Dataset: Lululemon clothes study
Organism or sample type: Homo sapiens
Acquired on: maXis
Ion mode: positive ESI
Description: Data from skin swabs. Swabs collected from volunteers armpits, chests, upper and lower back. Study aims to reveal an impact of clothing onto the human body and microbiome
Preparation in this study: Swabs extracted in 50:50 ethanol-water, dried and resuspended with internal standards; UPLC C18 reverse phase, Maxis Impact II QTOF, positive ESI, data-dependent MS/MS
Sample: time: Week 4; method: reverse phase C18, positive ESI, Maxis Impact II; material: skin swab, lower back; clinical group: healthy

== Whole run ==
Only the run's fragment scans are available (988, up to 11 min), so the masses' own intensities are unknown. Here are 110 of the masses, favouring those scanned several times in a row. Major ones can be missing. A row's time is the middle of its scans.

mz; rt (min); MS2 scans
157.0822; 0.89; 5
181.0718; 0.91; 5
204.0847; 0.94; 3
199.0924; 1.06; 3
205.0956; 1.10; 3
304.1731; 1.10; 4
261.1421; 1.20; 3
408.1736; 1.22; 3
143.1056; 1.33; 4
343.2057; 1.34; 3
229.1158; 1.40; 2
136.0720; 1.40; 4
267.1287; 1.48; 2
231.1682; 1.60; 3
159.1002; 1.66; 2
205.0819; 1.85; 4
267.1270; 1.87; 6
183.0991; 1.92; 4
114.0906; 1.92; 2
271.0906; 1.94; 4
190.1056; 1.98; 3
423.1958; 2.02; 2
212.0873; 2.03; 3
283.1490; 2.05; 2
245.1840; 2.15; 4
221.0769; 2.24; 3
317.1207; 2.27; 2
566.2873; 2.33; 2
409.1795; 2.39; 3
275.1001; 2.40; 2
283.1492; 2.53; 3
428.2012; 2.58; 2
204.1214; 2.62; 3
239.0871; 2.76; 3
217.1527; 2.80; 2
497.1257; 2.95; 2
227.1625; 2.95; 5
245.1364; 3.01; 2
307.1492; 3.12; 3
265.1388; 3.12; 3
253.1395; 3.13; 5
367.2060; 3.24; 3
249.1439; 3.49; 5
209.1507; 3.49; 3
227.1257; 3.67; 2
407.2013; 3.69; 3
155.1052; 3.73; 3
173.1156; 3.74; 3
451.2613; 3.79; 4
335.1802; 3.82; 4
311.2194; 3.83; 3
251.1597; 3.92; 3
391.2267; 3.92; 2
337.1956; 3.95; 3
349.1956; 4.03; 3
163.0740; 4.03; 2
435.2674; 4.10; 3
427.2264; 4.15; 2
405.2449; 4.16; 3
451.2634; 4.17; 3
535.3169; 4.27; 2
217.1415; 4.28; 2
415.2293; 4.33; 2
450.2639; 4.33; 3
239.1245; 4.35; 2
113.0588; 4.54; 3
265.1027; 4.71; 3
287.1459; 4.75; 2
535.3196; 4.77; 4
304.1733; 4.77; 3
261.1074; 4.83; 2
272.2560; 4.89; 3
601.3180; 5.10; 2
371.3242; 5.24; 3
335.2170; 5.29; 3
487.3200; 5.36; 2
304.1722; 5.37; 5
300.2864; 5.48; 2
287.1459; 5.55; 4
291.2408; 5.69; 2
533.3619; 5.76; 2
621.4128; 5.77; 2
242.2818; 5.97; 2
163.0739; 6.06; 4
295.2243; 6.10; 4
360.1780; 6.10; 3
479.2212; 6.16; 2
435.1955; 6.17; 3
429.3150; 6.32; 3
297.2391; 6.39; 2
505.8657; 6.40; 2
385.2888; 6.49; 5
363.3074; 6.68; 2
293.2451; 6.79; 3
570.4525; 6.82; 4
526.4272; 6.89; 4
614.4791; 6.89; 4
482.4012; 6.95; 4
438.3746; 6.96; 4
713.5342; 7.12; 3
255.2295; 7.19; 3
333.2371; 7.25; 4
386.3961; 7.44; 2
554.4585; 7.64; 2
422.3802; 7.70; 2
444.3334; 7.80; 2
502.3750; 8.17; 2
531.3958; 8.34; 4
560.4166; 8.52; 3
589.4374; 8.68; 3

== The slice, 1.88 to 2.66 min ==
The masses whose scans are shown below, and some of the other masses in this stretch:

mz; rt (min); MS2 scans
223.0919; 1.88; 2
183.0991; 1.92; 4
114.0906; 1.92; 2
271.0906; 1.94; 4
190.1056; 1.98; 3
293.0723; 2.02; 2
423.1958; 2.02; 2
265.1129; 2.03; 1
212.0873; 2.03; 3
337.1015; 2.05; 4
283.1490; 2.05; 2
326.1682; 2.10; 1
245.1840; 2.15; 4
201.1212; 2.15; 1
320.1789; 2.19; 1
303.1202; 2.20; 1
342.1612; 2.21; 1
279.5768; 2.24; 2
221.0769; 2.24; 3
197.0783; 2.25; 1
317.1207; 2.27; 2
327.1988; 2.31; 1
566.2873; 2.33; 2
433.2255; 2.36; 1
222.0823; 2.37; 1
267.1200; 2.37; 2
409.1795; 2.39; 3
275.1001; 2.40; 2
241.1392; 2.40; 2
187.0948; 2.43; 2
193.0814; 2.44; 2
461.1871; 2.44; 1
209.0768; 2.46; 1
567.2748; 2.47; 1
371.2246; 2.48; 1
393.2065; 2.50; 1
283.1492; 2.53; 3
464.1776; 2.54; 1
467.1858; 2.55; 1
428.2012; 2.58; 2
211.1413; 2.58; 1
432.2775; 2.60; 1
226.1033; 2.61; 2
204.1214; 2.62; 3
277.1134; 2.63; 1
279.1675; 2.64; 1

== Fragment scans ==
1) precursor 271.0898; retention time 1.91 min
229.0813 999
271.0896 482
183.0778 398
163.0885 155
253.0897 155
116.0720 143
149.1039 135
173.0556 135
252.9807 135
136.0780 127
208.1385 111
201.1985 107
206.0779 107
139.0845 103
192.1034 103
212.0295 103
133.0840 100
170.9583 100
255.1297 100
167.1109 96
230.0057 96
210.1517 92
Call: Tentative composition C11H15N2O6+. A better scan would help confirm this.
Peak assignments:
  116.0720 C5H10NO2+
  163.0885 C9H11N2O+
  173.0556 C6H9N2O4+ (C5H6O2 lost)
  183.0778 C8H11N2O3+ (C3H4O3 lost)
  229.0813 C9H13N2O5+ (C2H2O lost)
  271.0896 C11H15N2O6+ (precursor)

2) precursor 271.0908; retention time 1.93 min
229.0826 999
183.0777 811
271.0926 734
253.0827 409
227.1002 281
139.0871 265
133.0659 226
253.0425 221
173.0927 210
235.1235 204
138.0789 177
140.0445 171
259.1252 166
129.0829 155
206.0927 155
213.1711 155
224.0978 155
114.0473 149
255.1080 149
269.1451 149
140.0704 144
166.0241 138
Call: Tentative composition C11H15N2O6+. A better scan would help confirm this.
Peak assignments:
  133.0659 C9H9O+
  139.0871 C7H11N2O+
  140.0704 C7H10NO2+
  173.0927 C7H13N2O3+ (C4H2O3 lost)
  183.0777 C8H11N2O3+ (C3H4O3 lost)
  227.1002 C10H15N2O4+ (CO2 lost)
  229.0826 C9H13N2O5+ (C2H2O lost)
  253.0827 C11H13N2O5+ (H2O lost)
  271.0926 C11H15N2O6+ (precursor)

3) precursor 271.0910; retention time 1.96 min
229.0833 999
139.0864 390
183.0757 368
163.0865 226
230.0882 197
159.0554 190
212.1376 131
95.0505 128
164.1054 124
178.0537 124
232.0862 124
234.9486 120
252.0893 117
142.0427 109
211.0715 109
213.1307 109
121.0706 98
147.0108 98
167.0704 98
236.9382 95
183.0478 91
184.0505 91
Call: Tentative composition C11H15N2O6+. A better scan would help confirm this.
Peak assignments:
  95.0505 C6H7O+
  139.0864 C7H11N2O+
  159.0554 C9H7N2O+
  163.0865 C9H11N2O+
  164.1054 C10H14NO+
  167.0704 C9H11O3+
  183.0757 C8H11N2O3+ (C3H4O3 lost)
  211.0715 C9H11N2O4+ (C2H4O2 lost)
  229.0833 C9H13N2O5+ (C2H2O lost)

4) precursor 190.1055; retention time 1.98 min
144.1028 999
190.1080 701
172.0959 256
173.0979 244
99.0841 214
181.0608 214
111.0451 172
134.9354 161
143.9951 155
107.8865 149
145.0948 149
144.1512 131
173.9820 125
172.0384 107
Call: The ion is C8H16NO4+. A better scan would help confirm this.

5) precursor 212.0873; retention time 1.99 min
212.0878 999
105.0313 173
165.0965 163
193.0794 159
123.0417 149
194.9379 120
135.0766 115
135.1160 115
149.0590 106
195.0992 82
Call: Tentative composition C8H15NNaO4+. This ion alone may not settle the call.

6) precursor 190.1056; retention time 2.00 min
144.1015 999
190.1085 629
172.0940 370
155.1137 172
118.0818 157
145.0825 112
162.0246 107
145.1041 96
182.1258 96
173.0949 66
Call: The ion is C8H16NO4+. A better scan would help confirm this.
Peak assignments:
  144.1015 C7H14NO2+ (CH2O2 lost)
  190.1085 C8H16NO4+ (precursor)

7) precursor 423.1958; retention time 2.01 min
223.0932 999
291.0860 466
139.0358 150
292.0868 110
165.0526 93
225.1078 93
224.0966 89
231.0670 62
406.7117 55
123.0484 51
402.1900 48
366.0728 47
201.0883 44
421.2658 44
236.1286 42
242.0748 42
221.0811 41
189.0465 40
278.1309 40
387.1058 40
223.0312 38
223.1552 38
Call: Tentative composition C20H32NaO8+. A better scan would help confirm this.
Peak assignments:
  139.0358 C5H8NaO3+
  165.0526 C7H10NaO3+
  201.0883 C11H14NaO2+
  223.0932 C10H16NaO4+
  225.1078 C10H18NaO4+
  231.0670 C13H11O4+
  291.0860 C13H16NaO6+

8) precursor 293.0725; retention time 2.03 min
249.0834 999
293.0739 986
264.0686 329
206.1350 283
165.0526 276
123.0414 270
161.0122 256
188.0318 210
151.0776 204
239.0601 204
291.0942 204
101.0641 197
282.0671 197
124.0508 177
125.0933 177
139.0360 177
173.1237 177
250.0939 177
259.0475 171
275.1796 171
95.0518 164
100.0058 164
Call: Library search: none. No confident formula. Mass differences fit CO2 to 249.0834.

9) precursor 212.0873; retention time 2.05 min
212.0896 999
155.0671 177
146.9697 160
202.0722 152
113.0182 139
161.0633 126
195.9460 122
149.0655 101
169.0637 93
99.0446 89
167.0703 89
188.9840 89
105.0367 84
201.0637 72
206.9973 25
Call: The ion is C8H15NNaO4+. This ion alone may not settle the call.

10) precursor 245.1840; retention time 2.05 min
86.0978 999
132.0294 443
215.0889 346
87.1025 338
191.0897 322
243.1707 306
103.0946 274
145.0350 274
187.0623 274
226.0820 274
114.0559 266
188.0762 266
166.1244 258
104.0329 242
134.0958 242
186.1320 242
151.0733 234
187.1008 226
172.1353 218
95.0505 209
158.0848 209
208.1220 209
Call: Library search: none. No confident formula. Low-mass fragments fit 114.0559 C5H8NO2+, 104.0329 C3H6NO3+.

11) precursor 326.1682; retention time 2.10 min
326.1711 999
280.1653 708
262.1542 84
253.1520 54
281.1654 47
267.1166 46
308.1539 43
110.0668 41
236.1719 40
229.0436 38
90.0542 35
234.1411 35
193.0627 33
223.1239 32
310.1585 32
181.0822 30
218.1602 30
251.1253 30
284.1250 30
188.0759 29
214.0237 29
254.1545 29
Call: C15H24N3O5+; most likely C15H23N3O5 as [M+H]+. No structure assigned. Likely class: Carboxylic acids and derivatives. A better scan would help confirm this.
Structure candidates for C15H23N3O5 [M+H]+, most likely first:
  O=C(O)CCCCCCCC(=O)NC(Cc1cnc[nH]1)C(=O)O (in silico): 0.14
  none of these: 0.86
Peak assignments:
  90.0542 C3H8NO2+
  181.0822 C5H13N2O5+
  251.1253 C14H19O4+ (CH5N3O lost)
  253.1520 C13H21N2O3+ (C2H3NO2 lost)
  262.1542 C14H20N3O2+ (CH2O2 + H2O lost)
  280.1653 C14H22N3O3+ (CH2O2 lost)
  284.1250 C12H18N3O5+ (C3H6 lost)
  326.1711 C15H24N3O5+ (precursor)

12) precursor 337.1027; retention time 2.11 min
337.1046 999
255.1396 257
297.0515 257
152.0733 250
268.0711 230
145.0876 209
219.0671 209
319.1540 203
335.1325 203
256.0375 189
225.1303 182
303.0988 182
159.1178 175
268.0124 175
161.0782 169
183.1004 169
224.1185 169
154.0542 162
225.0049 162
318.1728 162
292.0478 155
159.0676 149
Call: Tentative composition C18H18NaO5+. This ion alone may not settle the call. Much of the strong signal is not assigned to this ion.

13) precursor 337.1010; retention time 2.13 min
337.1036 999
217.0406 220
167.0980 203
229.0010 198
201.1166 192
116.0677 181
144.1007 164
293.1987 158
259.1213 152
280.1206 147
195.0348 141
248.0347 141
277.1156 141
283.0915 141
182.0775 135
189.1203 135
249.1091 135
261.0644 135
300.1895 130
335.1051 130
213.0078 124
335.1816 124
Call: Tentative composition C18H18NaO5+. This ion alone may not settle the call. Much of the strong signal is not assigned to this ion.

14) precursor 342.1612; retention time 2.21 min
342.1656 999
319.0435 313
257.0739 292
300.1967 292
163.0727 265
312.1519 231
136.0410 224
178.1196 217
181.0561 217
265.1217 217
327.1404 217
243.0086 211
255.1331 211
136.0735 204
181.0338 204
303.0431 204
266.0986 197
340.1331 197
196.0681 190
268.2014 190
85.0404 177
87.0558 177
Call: The ion is C13H25N3NaO6+. Likely class: Polypeptides. This ion alone may not settle the call.
Peak assignments:
  85.0404 C3H5N2O+
  87.0558 C3H7N2O+
  136.0410 C7H6NO2+
  196.0681 C6H11N3NaO3+
  257.0739 C8H14N2NaO6+ (C5H11N lost)
  266.0986 C11H17NNaO5+ (C2H8N2O lost)
  312.1519 C12H23N3NaO5+ (CH2O lost)
  342.1656 C13H25N3NaO6+ (precursor)

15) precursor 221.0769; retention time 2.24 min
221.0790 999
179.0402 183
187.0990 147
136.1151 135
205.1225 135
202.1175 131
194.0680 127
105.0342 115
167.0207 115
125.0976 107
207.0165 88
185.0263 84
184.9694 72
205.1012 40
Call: The ion is C10H14NaO4+. This ion alone may not settle the call.

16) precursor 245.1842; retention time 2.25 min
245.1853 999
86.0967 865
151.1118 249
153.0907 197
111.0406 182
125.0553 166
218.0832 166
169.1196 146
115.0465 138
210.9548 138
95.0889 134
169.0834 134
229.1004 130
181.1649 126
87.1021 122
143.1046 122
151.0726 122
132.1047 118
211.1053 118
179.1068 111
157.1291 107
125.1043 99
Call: Tentative composition C12H25N2O3+. A better scan would help confirm this.

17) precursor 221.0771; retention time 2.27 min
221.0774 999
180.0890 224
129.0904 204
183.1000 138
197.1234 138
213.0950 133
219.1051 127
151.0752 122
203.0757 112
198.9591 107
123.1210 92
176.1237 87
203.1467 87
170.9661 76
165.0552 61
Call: Tentative composition C10H14NaO4+. This ion alone may not settle the call.

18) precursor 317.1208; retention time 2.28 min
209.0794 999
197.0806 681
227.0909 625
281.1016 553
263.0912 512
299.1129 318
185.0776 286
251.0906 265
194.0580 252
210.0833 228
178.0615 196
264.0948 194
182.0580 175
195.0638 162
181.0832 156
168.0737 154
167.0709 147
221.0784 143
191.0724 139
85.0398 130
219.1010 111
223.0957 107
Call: C14H21O8+; most likely C14H20O8 as [M+H]+. No structure assigned.
Peak assignments:
  167.0709 C9H11O3+
  191.0724 C11H11O3+
  195.0638 C10H11O4+
  197.0806 C10H13O4+
  209.0794 C11H13O4+
  219.1010 C13H15O3+
  221.0784 C12H13O4+
  223.0957 C12H15O4+ (C2H6O4 lost)
  227.0909 C11H15O5+ (C3H6O3 lost)
  251.0906 C13H15O5+
  263.0912 C14H15O5+ (3 H2O lost)
  281.1016 C14H17O6+ (2 H2O lost)
  299.1129 C14H19O7+ (H2O lost)

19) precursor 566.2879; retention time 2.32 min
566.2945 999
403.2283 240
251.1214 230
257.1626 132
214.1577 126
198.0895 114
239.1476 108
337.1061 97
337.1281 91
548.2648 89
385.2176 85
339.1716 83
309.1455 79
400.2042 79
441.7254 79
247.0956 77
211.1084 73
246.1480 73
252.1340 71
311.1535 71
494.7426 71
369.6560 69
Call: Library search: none. Ranked ion formulas (unconfirmed): C29H45NO8P+ 0.11.

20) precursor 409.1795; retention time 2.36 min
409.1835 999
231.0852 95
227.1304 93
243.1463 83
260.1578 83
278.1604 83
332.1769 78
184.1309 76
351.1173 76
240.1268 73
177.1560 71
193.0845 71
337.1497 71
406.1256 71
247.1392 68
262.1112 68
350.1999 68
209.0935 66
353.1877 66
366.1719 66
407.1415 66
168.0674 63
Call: Tentative composition C19H30NaO8+. This ion alone may not settle the call.

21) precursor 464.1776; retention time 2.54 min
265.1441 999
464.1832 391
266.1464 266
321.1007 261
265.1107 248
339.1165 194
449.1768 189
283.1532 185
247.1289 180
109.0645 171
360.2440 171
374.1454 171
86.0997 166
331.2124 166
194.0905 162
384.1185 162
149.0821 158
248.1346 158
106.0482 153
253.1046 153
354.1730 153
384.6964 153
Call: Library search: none. No confident formula. Low-mass fragments fit 106.0482 C3H8NO3+.

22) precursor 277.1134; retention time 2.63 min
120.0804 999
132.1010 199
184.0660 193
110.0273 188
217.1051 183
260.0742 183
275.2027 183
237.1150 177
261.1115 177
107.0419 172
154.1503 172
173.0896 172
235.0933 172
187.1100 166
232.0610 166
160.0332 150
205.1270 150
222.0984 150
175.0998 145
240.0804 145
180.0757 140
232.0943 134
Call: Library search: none. No confident formula. Mass differences fit CH3NO to 232.0943.

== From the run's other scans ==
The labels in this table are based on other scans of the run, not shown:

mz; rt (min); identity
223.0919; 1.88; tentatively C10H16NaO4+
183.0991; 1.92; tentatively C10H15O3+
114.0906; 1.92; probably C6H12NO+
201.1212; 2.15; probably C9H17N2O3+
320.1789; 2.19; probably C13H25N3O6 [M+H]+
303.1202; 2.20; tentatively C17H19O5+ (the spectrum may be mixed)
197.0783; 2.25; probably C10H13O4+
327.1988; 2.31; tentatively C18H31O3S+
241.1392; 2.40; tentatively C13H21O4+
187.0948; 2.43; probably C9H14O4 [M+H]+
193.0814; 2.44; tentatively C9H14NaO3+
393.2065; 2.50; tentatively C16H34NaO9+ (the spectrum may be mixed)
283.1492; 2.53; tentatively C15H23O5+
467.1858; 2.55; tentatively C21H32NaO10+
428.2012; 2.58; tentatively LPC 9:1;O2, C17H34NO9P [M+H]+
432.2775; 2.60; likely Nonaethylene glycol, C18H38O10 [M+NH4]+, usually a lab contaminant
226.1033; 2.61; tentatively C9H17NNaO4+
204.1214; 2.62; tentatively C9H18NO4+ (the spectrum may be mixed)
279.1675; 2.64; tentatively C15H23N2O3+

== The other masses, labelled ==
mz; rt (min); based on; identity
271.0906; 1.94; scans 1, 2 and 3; tentatively C11H15N2O6+
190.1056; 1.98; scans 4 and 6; probably C8H16NO4+
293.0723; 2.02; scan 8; unassigned
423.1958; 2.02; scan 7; tentatively C20H32NaO8+
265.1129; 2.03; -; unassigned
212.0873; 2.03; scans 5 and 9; tentatively C8H15NNaO4+
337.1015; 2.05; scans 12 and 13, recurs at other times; tentatively C18H18NaO5+ (the spectrum may be mixed) (perhaps background, or a peak's tail)
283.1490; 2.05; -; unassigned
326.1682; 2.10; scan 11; probably C15H23N3O5 [M+H]+
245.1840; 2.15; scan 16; tentatively C12H25N2O3+
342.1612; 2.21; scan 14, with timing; probably [M+Na]+ of the molecule that gives 320.1789 (C13H25N3O6)
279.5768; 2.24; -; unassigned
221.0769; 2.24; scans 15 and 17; probably C10H14NaO4+
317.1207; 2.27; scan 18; probably C14H20O8 [M+H]+
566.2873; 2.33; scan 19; unassigned
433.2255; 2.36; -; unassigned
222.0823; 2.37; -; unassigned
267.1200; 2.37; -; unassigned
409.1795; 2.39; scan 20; tentatively C19H30NaO8+
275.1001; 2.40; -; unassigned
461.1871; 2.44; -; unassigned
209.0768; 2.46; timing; probably [M+Na]+ of the molecule that gives 187.0948 (C9H14O4)
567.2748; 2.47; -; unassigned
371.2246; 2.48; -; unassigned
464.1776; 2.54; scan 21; unassigned
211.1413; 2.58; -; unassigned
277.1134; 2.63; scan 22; unassigned

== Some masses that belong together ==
- At 2.19 min, 2 masses probably come from one molecule, C13H25N3O6: 320.1789 [M+H]+ and 342.1612 [M+Na]+.
- At 2.43 min, 2 masses probably come from one molecule, C9H14O4: 187.0948 [M+H]+ and 209.0768 [M+Na]+.